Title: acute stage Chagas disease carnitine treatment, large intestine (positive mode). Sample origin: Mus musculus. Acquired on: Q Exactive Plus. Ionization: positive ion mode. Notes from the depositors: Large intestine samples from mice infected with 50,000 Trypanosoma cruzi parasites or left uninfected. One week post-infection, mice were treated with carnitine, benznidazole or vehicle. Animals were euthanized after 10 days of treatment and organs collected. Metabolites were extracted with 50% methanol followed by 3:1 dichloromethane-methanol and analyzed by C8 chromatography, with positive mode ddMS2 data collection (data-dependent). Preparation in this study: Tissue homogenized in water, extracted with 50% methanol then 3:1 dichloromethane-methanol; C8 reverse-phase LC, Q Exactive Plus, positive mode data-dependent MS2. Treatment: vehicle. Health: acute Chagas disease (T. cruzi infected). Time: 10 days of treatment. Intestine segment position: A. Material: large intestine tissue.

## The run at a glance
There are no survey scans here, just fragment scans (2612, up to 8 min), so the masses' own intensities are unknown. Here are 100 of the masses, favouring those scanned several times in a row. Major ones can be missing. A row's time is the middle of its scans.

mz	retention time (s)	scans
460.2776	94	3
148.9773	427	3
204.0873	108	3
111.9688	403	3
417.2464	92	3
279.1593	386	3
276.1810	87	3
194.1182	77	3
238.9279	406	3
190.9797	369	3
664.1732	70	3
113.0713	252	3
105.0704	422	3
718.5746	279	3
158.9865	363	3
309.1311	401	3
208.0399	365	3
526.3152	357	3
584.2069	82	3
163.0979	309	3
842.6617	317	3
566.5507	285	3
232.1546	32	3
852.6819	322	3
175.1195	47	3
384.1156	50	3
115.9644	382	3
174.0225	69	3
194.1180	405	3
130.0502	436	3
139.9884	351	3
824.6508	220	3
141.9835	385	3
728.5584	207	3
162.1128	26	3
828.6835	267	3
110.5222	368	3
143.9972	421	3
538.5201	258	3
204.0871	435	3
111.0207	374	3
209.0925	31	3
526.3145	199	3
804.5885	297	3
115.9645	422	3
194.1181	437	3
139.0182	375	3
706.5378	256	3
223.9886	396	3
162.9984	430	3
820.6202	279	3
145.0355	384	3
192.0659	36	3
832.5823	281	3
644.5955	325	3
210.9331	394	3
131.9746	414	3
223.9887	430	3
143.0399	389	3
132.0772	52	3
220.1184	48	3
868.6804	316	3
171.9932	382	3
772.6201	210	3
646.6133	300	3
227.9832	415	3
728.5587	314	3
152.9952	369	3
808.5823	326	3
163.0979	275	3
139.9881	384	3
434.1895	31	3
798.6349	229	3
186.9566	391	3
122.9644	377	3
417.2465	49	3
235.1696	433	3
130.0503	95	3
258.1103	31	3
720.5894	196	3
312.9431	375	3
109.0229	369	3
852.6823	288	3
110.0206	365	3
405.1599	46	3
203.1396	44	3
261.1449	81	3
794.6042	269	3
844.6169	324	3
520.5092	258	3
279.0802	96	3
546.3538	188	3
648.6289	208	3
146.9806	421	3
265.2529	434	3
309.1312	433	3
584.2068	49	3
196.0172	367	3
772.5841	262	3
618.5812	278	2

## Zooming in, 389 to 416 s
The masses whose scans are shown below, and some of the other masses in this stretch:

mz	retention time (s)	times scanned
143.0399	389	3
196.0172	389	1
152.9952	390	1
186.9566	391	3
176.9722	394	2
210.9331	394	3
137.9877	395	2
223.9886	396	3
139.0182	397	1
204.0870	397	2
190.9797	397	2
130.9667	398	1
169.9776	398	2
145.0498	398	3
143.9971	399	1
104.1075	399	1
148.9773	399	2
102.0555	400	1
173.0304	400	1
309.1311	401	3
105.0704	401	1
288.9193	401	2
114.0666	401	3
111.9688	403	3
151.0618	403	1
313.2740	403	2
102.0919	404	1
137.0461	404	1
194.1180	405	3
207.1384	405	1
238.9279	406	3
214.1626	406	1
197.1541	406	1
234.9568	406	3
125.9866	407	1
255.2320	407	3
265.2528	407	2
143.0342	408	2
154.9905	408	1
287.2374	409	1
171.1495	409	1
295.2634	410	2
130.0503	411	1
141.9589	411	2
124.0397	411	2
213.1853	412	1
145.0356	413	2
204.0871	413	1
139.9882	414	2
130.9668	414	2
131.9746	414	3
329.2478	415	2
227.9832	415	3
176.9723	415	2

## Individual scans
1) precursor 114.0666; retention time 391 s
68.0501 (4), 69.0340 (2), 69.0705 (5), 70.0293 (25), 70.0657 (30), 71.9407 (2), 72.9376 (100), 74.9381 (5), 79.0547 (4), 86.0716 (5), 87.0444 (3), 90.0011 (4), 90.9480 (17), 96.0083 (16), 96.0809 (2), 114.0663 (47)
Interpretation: Ion formula probably C4H8N3O+.

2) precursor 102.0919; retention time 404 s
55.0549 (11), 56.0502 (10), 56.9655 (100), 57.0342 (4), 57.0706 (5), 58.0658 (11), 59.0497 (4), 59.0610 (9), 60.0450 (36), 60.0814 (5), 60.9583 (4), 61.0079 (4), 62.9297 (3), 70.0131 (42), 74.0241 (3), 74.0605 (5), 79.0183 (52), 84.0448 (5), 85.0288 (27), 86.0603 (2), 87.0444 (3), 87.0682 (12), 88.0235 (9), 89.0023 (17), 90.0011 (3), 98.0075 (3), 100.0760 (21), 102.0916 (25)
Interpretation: Ion formula probably C5H12NO+. Much of the strong signal is not assigned to this ion.

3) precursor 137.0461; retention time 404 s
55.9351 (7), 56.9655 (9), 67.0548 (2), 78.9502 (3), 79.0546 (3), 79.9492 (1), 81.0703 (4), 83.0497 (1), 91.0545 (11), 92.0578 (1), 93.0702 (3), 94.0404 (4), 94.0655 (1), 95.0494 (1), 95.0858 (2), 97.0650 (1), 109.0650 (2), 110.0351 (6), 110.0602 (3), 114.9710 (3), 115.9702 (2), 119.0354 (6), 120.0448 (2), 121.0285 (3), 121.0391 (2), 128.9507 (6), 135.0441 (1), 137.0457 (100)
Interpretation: Likely formula C5H4N4O ([M+H]+, ion C5H5N4O+).

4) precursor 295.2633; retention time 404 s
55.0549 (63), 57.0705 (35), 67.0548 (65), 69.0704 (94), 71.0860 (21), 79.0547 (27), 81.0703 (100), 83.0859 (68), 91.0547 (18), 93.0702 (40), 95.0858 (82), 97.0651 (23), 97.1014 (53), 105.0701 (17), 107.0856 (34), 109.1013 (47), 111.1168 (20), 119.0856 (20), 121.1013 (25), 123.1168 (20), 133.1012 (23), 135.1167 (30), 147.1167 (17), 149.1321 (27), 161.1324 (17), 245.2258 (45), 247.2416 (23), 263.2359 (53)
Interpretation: A weak lead: FA 18:1;O methyl ester, C19H36O3, [M+H-H2O]+.
Assigned peaks: m/z 55.0549 C4H7+ | m/z 57.0705 C4H9+ | m/z 67.0548 C5H7+ | m/z 69.0704 C5H9+ | m/z 71.0860 C5H11+ | m/z 79.0547 C6H7+ | m/z 81.0703 C6H9+ | m/z 83.0859 C6H11+ | m/z 91.0547 C7H7+ | m/z 93.0702 C7H9+ | m/z 95.0858 C7H11+ | m/z 97.0651 C6H9O+ | m/z 97.1014 C7H13+ | m/z 105.0701 C8H9+ | m/z 107.0856 C8H11+ | m/z 109.1013 C8H13+ | m/z 111.1168 C8H15+ | m/z 119.0856 C9H11+ | m/z 121.1013 C9H13+ | m/z 123.1168 C9H15+ | m/z 133.1012 C10H13+ | m/z 135.1167 C10H15+ | m/z 147.1167 C11H15+ | m/z 149.1321 C11H17+ | m/z 161.1324 C12H17+ | m/z 245.2258 C18H29+ | m/z 247.2416 C18H31+ (CH4O2 lost)

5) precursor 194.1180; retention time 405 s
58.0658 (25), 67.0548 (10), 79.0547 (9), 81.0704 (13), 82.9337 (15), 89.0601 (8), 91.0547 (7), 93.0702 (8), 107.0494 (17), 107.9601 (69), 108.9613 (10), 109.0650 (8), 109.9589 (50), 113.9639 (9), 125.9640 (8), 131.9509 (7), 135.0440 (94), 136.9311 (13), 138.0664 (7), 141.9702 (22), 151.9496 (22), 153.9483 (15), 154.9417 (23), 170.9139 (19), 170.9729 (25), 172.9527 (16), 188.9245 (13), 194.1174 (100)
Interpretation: Likely formula C11H15NO2 ([M+H]+, ion C11H16NO2+). Much of the strong signal is not assigned to this ion.

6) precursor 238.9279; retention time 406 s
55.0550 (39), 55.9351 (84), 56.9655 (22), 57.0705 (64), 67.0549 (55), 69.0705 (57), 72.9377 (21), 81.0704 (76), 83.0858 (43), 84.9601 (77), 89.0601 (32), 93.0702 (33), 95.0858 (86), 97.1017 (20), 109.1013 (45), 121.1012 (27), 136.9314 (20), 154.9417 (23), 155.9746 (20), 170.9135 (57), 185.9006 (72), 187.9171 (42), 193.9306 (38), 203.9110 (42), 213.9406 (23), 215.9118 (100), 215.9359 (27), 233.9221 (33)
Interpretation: Reads as inorganic or metal-containing ion. This scan alone may not settle the call.

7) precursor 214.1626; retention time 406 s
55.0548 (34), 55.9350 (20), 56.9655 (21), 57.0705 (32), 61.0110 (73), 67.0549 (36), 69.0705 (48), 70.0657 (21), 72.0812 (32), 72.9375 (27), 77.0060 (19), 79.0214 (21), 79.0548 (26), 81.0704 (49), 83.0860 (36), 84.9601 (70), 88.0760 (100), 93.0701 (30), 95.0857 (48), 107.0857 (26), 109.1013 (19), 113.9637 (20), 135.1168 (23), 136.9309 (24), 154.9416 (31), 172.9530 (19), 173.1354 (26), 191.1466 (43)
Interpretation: Ion formula probably C12H24NS+. This scan alone may not settle the call.
Assigned peaks: m/z 55.0548 C4H7+ | m/z 57.0705 C4H9+ | m/z 61.0110 C2H5S+ | m/z 67.0549 C5H7+ | m/z 69.0705 C5H9+ | m/z 70.0657 C4H8N+ | m/z 72.0812 C4H10N+ | m/z 79.0548 C6H7+ | m/z 81.0704 C6H9+ | m/z 83.0860 C6H11+ | m/z 93.0701 C7H9+ | m/z 95.0857 C7H11+ | m/z 107.0857 C8H11+ | m/z 109.1013 C8H13+ | m/z 135.1168 C10H15+ | m/z 173.1354 C10H21S+ (C2H3N lost)

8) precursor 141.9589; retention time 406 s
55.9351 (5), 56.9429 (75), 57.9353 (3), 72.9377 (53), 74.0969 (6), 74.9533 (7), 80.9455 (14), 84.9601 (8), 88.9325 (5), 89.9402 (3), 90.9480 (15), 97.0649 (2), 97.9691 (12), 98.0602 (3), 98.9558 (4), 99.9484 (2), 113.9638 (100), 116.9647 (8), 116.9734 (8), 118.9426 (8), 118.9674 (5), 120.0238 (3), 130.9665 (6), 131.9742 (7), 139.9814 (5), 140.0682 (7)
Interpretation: Likely iron adduct ion: FeC3H4NO2+.

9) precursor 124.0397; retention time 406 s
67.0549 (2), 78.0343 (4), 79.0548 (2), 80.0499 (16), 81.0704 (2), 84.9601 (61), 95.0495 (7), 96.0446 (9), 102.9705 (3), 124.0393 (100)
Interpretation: The ion is C6H6NO2+.

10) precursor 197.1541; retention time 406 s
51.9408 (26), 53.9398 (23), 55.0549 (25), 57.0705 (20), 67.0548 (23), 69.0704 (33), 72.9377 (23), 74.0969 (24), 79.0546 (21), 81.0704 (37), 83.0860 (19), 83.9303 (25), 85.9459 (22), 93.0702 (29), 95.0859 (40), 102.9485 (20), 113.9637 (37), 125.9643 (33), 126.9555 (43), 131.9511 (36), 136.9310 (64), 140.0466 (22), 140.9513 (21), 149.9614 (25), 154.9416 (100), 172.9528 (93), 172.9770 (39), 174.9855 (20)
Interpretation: The ion is C12H21O2+. This scan alone may not settle the call. Much of the strong signal is not assigned to this ion.

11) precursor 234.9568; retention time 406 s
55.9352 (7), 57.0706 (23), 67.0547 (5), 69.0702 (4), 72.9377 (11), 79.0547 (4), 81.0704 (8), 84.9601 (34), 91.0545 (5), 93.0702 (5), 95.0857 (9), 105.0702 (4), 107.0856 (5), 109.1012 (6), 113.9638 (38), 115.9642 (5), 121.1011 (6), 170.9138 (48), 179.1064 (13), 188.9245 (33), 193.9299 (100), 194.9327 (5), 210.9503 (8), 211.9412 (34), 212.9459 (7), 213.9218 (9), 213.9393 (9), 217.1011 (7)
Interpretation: Reads as inorganic or metal-containing ion.

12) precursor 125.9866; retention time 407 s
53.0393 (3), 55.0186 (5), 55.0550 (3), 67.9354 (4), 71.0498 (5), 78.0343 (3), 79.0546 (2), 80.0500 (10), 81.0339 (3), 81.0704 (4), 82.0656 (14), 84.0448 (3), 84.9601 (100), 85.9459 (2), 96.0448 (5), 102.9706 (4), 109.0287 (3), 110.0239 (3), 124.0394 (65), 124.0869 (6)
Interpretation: No confident formula. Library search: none.

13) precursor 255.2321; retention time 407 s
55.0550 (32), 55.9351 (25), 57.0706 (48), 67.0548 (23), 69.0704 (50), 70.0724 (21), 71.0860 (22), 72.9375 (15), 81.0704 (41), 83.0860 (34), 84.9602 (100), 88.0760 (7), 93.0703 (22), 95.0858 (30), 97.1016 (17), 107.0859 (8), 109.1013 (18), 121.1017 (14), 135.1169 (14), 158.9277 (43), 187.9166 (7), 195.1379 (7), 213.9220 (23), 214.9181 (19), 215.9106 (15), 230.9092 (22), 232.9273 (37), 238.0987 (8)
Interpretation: The ion is C16H31O2+.
Assigned peaks: m/z 55.0550 C4H7+ | m/z 57.0706 C4H9+ | m/z 67.0548 C5H7+ | m/z 69.0704 C5H9+ | m/z 71.0860 C5H11+ | m/z 81.0704 C6H9+ | m/z 83.0860 C6H11+ | m/z 93.0703 C7H9+ | m/z 95.0858 C7H11+ | m/z 97.1016 C7H13+ | m/z 107.0859 C8H11+ | m/z 109.1013 C8H13+ | m/z 121.1017 C9H13+ | m/z 135.1169 C10H15+

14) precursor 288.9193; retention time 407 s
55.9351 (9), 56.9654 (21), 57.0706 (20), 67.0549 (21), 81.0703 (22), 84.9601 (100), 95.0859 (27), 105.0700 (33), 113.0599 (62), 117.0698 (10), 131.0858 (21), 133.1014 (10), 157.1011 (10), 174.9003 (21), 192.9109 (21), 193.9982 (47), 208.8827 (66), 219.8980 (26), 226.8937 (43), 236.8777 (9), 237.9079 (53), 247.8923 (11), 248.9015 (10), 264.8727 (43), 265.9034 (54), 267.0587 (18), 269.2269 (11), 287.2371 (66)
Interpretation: Reads as inorganic or metal-containing ion. This scan alone may not settle the call.

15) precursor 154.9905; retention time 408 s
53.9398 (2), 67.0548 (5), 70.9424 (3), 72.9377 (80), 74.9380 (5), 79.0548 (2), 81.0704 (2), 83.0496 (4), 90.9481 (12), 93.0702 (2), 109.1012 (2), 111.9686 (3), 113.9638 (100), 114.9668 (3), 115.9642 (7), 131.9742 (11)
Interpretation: Likely iron adduct ion: FeC4H7N2O+.

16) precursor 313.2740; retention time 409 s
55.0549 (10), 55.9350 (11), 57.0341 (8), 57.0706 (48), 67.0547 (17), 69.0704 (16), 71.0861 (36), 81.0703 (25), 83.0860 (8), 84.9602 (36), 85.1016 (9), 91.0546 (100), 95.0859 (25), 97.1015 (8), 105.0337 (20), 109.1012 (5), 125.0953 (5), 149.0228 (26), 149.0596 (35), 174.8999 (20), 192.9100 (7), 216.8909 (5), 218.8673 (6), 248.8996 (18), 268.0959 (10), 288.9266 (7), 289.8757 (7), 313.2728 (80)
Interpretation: A weak lead: MG 16:0, C19H38O4, [M+H-H2O]+.
Assigned peaks: m/z 55.0549 C4H7+ | m/z 57.0341 C3H5O+ | m/z 57.0706 C4H9+ | m/z 67.0547 C5H7+ | m/z 69.0704 C5H9+ | m/z 71.0861 C5H11+ | m/z 81.0703 C6H9+ | m/z 83.0860 C6H11+ | m/z 85.1016 C6H13+ | m/z 91.0546 C7H7+ | m/z 95.0859 C7H11+ | m/z 97.1015 C7H13+ | m/z 109.1012 C8H13+ | m/z 313.2728 C19H37O3+ (precursor)

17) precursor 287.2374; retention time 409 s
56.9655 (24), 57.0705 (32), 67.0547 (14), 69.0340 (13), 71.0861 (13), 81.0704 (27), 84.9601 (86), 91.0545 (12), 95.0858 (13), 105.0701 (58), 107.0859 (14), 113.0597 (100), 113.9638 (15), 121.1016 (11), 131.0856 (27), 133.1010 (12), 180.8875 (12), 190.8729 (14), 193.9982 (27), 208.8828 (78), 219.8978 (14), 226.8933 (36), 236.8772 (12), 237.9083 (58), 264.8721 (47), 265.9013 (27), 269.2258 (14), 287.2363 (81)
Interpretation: The ion is C20H31O+. This scan alone may not settle the call. Much of the strong signal is not assigned to this ion.

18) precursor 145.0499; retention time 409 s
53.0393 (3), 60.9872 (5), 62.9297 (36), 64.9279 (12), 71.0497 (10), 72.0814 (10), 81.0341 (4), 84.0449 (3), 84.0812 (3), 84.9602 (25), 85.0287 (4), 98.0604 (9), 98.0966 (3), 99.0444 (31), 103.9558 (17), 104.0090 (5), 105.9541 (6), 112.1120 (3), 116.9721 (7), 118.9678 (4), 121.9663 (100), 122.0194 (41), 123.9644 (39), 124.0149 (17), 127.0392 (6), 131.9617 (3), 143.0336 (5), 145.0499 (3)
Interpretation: The ion is C6H9O4+. Much of the strong signal is not assigned to this ion.

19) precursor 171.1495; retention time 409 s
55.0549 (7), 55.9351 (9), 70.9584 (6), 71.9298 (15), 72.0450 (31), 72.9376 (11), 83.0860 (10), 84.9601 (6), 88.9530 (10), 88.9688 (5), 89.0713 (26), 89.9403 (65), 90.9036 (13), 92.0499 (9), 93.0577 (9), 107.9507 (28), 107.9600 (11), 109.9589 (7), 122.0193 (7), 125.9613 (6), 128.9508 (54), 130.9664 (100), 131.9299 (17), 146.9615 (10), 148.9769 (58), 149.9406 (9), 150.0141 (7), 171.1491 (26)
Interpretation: Ion formula probably C9H19N2O+. This spectrum alone may not be enough to confirm it. Much of the strong signal is not assigned to this ion.

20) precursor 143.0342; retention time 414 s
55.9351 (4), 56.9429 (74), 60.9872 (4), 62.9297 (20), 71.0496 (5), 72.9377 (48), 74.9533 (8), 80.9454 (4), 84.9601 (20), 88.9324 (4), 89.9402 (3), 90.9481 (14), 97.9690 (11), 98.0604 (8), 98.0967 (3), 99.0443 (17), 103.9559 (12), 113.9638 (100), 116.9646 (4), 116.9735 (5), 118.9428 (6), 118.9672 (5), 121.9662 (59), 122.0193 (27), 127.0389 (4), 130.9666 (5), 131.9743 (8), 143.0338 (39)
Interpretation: Ion formula probably C6H7O4+. This spectrum alone may not be enough to confirm it. Much of the strong signal is not assigned to this ion.

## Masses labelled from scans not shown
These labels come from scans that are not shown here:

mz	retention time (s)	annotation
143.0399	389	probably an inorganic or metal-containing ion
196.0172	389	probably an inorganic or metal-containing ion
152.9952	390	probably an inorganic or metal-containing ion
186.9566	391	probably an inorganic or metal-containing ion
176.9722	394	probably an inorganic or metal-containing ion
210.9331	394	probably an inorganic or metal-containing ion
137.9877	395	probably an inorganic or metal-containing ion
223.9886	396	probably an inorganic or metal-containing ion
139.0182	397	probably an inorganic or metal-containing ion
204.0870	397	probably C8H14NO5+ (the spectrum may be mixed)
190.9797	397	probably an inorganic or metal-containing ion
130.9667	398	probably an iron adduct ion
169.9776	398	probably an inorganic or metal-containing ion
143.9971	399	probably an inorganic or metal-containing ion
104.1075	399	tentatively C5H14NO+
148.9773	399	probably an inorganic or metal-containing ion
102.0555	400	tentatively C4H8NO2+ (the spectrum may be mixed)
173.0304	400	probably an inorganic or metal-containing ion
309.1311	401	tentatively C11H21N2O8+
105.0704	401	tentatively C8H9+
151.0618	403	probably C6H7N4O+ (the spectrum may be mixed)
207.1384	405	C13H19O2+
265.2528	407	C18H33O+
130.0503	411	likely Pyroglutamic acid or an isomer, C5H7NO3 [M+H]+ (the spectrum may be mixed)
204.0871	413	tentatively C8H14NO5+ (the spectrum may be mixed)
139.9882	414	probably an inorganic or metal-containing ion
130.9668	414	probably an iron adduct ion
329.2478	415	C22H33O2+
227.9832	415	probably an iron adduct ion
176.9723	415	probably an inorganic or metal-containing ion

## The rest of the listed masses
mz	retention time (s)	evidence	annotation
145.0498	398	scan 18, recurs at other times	probably C6H9O4+ (the spectrum may be mixed) (perhaps background, or a peak's tail)
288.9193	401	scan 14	probably an inorganic or metal-containing ion
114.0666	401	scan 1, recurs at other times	tentatively C4H8N3O+ (perhaps background, or a peak's tail)
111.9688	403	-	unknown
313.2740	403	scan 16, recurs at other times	tentatively MG 16:0, C19H38O4 [M+H-H2O]+ (perhaps background, or a peak's tail)
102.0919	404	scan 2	tentatively C5H12NO+ (the spectrum may be mixed)
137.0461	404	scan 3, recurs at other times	probably C5H4N4O [M+H]+ (perhaps background, or a peak's tail)
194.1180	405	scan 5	probably C11H15NO2 [M+H]+ (the spectrum may be mixed)
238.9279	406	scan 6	probably an inorganic or metal-containing ion
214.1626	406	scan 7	tentatively C12H24NS+
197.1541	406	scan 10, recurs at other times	probably C12H21O2+ (the spectrum may be mixed) (perhaps background, or a peak's tail)
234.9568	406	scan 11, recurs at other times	probably an inorganic or metal-containing ion (perhaps background, or a peak's tail)
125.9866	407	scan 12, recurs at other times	unknown (perhaps background, or a peak's tail)
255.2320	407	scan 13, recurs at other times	C16H31O2+ (perhaps background, or a peak's tail)
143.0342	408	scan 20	tentatively C6H7O4+ (the spectrum may be mixed)
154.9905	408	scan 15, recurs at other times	probably an iron adduct ion (perhaps background, or a peak's tail)
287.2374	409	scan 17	probably C20H31O+ (the spectrum may be mixed)
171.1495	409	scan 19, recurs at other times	tentatively C9H19N2O+ (the spectrum may be mixed) (perhaps background, or a peak's tail)
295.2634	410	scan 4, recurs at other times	tentatively FA 18:1;O methyl ester, C19H36O3 [M+H-H2O]+ (perhaps background, or a peak's tail)
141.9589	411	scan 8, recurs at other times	probably an iron adduct ion (perhaps background, or a peak's tail)
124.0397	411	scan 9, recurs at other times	probably C6H6NO2+ (perhaps background, or a peak's tail)
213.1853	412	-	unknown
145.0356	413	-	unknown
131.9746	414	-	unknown